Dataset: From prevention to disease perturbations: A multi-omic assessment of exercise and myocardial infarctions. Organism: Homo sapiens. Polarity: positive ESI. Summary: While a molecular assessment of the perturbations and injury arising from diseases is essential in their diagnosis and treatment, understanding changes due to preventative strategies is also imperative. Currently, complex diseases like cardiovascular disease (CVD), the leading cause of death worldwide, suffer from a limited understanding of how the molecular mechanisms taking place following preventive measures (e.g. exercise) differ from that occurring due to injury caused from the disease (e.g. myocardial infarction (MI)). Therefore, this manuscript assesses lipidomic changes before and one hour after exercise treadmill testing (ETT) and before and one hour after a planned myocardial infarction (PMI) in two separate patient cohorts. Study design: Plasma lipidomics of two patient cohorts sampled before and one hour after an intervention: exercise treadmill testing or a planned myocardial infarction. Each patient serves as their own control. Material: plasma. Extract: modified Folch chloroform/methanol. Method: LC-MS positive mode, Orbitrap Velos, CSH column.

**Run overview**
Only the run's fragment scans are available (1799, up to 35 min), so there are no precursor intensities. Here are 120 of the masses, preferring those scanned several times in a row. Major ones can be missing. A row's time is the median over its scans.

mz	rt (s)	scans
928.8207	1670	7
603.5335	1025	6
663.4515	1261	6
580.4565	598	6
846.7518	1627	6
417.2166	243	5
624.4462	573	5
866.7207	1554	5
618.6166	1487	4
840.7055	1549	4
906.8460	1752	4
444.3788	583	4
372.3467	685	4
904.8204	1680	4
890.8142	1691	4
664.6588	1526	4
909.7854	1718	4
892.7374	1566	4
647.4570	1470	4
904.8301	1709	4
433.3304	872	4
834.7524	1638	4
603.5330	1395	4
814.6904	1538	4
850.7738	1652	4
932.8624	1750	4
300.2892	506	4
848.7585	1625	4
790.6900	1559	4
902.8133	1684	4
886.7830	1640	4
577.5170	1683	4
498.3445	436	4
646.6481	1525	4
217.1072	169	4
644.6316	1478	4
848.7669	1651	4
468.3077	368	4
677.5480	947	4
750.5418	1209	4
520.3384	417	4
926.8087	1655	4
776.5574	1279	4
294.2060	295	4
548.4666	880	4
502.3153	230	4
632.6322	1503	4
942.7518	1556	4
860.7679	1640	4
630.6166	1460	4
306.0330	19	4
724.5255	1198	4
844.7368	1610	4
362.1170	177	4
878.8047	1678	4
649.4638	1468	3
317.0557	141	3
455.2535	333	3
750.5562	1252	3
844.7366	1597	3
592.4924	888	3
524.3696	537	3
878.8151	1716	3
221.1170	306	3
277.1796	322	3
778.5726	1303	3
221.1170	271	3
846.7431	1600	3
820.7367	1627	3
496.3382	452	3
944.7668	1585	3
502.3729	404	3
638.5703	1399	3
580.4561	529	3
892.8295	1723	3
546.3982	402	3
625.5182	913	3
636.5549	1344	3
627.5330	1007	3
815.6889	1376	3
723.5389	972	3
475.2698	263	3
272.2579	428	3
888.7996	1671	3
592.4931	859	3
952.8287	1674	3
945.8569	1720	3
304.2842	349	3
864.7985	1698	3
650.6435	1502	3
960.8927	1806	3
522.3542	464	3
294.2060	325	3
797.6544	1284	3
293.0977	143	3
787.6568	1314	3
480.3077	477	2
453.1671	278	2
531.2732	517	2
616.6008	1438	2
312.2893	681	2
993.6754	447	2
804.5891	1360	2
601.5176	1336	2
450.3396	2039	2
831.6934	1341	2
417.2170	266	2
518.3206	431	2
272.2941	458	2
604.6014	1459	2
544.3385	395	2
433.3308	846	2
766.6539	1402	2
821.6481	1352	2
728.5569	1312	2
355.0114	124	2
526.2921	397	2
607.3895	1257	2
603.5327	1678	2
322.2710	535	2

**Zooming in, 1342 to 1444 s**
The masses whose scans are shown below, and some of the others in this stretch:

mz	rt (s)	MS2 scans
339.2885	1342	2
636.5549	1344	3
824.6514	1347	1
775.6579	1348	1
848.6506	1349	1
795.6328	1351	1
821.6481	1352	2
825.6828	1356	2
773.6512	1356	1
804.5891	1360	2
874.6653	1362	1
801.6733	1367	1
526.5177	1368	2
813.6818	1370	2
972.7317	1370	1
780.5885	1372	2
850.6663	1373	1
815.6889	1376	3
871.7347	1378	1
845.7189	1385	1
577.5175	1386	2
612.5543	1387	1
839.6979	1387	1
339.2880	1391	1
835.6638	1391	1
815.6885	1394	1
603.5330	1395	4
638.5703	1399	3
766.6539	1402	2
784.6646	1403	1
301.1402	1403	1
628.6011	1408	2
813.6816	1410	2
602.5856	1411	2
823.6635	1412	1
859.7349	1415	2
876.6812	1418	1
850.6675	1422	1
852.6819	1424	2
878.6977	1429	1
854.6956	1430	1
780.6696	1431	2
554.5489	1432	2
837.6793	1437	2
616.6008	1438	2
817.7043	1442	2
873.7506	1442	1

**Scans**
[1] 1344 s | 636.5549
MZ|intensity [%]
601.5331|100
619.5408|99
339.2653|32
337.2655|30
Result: Tentative composition C39H74NO5+. Some main peaks are unassigned, so the spectrum may be mixed.

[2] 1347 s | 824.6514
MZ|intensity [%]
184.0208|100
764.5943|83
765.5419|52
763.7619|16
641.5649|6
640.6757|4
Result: Tentative composition C48H91NO7P+. This scan alone may not settle the call. Some main peaks are unassigned, so the spectrum may be mixed.

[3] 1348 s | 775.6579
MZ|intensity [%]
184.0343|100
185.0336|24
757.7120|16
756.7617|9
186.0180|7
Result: Tentative composition C44H90N2O6P+. The selected precursor is its M+2 isotope peak.

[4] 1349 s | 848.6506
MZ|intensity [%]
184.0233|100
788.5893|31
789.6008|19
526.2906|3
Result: Tentative composition C50H91NO7P+. This scan alone may not settle the call.

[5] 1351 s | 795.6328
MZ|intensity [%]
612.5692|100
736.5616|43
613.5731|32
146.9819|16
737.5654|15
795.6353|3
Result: Likely formula C44H89N2O6P ([M+Na]+, ion C44H89N2NaO6P+). Estimated probability 0.78. Likely class: Sphingolipids.
Annotated peaks:
- 795.6353 C44H89N2NaO6P+ (precursor)
- 736.5616 C41H80NNaO6P+ loss of C3H9N
- 146.9819 C2H5NaO4P+

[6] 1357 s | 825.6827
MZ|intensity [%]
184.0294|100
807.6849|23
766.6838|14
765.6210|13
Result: Composition C48H94N2O6P+; not identified further. This scan alone may not settle the call.

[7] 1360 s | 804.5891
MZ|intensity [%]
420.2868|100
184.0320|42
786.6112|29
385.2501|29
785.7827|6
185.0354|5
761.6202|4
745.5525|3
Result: Composition C47H83NO7P+; not identified further. Estimated probability 0.97. Likely class: Glycerophospholipids. This scan alone may not settle the call.
Annotated peaks:
- 420.2868 C21H43NO5P+
- 385.2501 C21H38O4P+

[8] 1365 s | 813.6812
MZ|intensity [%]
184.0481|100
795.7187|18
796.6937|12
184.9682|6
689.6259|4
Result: Tentative composition C47H94N2O6P+. This scan alone may not settle the call.

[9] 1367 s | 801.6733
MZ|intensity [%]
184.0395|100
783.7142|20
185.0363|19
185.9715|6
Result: Tentatively the lipid SM 41:2;O2 (C46H91N2O6P, [M+H]+). The selected precursor is its M+2 isotope peak. Estimated probability 0.58.

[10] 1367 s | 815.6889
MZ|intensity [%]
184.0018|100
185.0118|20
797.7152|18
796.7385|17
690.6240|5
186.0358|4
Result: Tentative composition C47H94N2O6P+. The selected precursor is its M+2 isotope peak.

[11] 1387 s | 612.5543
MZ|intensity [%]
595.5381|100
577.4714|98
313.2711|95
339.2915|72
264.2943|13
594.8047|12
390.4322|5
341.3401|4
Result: Composition C37H74NO5+; not identified further.

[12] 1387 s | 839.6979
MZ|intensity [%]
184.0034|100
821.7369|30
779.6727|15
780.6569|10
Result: Tentative composition C49H96N2O6P+. This scan alone may not settle the call.

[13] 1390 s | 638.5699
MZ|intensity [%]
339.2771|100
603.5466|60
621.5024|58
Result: Tentative composition C39H76NO5+. Some main peaks are unassigned, so the spectrum may be mixed.

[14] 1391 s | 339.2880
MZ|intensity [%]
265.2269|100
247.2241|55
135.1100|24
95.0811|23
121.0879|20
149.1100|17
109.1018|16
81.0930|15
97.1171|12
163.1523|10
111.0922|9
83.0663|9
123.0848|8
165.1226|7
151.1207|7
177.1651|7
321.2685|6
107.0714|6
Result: Composition C21H39O3+; not identified further. This scan alone may not settle the call. Some main peaks are unassigned, so the spectrum may be mixed.

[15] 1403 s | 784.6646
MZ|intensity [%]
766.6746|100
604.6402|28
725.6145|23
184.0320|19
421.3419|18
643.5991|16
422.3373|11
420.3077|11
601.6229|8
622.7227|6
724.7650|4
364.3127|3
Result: Tentative composition C46H90NO8+. This scan alone may not settle the call.

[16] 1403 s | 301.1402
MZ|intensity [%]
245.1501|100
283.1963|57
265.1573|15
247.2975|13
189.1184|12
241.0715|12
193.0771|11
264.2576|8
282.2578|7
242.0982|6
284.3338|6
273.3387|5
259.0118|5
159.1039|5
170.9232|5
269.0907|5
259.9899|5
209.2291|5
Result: Tentative composition C16H22NaO4+. This scan alone may not settle the call.

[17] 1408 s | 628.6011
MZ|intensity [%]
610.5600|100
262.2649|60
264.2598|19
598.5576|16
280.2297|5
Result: Composition C42H78NO2+; not identified further. This scan alone may not settle the call. Some main peaks are unassigned, so the spectrum may be mixed.

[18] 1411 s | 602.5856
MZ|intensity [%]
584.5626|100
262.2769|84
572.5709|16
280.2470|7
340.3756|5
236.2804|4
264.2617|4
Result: Composition C40H76NO2+; not identified further. This scan alone may not settle the call. Some main peaks are unassigned, so the spectrum may be mixed.

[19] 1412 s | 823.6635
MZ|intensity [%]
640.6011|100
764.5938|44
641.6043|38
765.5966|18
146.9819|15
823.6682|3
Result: Likely formula C46H93N2O6P ([M+Na]+, ion C46H93N2NaO6P+). Estimated probability 0.89. Likely class: Sphingolipids.
Annotated peaks:
- 823.6682 C46H93N2NaO6P+ (precursor)
- 764.5938 C43H84NNaO6P+ loss of C3H9N
- 146.9819 C2H5NaO4P+

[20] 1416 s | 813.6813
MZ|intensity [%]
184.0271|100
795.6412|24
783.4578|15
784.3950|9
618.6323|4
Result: Tentative composition C47H94N2O6P+. This scan alone may not settle the call.

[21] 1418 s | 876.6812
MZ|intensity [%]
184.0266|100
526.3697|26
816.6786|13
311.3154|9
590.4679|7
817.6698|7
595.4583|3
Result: Tentative composition C52H95NO7P+. This scan alone may not settle the call.

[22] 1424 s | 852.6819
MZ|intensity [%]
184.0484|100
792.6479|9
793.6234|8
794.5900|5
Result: Composition C50H95NO7P+; not identified further. Estimated probability 0.91. Likely class: Glycerophospholipids. This scan alone may not settle the call.

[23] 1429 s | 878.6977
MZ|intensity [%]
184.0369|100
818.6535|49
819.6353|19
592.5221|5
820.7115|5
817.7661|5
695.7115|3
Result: Tentatively the lipid PC O-44:5 (C52H96NO7P, [M+H]+). This scan alone may not settle the call. Estimated probability 0.70.
Annotated peaks:
- 818.6535 C50H91O6P+•
- 184.0369 C4H11NO5P+

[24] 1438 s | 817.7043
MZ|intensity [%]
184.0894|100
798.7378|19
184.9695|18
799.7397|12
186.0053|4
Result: Tentative composition C47H96N2O6P+. The selected precursor is its M+2 isotope peak. Estimated probability 0.69.

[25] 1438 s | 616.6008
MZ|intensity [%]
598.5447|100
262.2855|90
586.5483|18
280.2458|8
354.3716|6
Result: Composition C41H78NO2+; not identified further. This scan alone may not settle the call. Some main peaks are unassigned, so the spectrum may be mixed.

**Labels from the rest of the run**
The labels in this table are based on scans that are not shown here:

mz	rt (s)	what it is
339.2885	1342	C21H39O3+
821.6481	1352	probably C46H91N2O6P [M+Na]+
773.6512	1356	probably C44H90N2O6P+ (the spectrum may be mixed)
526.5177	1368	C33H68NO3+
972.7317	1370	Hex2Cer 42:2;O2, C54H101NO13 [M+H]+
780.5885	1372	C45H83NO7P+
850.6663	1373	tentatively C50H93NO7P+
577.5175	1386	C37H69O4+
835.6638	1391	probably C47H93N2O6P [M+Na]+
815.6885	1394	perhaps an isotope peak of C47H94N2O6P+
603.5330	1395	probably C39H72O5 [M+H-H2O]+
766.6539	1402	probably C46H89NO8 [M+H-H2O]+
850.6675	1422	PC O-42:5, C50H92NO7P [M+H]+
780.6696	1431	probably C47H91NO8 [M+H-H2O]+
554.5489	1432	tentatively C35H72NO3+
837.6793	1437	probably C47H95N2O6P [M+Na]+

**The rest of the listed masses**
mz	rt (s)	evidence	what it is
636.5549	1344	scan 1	tentatively C39H74NO5+ (the spectrum may be mixed)
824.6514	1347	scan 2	tentatively C48H91NO7P+ (the spectrum may be mixed)
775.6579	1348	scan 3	perhaps an isotope peak of C44H90N2O6P+
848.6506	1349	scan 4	tentatively C50H91NO7P+
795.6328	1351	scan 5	probably C44H89N2O6P [M+Na]+
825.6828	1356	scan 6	probably C48H94N2O6P+
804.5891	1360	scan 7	probably C47H83NO7P+
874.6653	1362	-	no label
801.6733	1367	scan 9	perhaps an isotope peak of C46H92N2O6P+
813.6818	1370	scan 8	tentatively C47H94N2O6P+
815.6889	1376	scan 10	perhaps an isotope peak of C47H94N2O6P+
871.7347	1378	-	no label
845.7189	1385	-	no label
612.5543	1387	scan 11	probably C37H74NO5+
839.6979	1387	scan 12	tentatively C49H96N2O6P+
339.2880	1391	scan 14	probably C21H39O3+ (the spectrum may be mixed)
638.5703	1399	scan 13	tentatively C39H76NO5+ (the spectrum may be mixed)
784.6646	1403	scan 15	tentatively C46H90NO8+
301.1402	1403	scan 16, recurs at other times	tentatively C16H22NaO4+ (perhaps background, or a peak's tail)
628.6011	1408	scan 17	probably C42H78NO2+ (the spectrum may be mixed)
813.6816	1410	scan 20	tentatively C47H94N2O6P+
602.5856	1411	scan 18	probably C40H76NO2+ (the spectrum may be mixed)
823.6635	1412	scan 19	probably C46H93N2O6P [M+Na]+
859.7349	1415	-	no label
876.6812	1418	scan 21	tentatively C52H95NO7P+
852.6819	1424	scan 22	probably C50H95NO7P+
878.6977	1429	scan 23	tentatively PC O-44:5, C52H96NO7P [M+H]+
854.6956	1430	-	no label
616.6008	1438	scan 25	probably C41H78NO2+ (the spectrum may be mixed)
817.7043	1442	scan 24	perhaps an isotope peak of C47H96N2O6P+
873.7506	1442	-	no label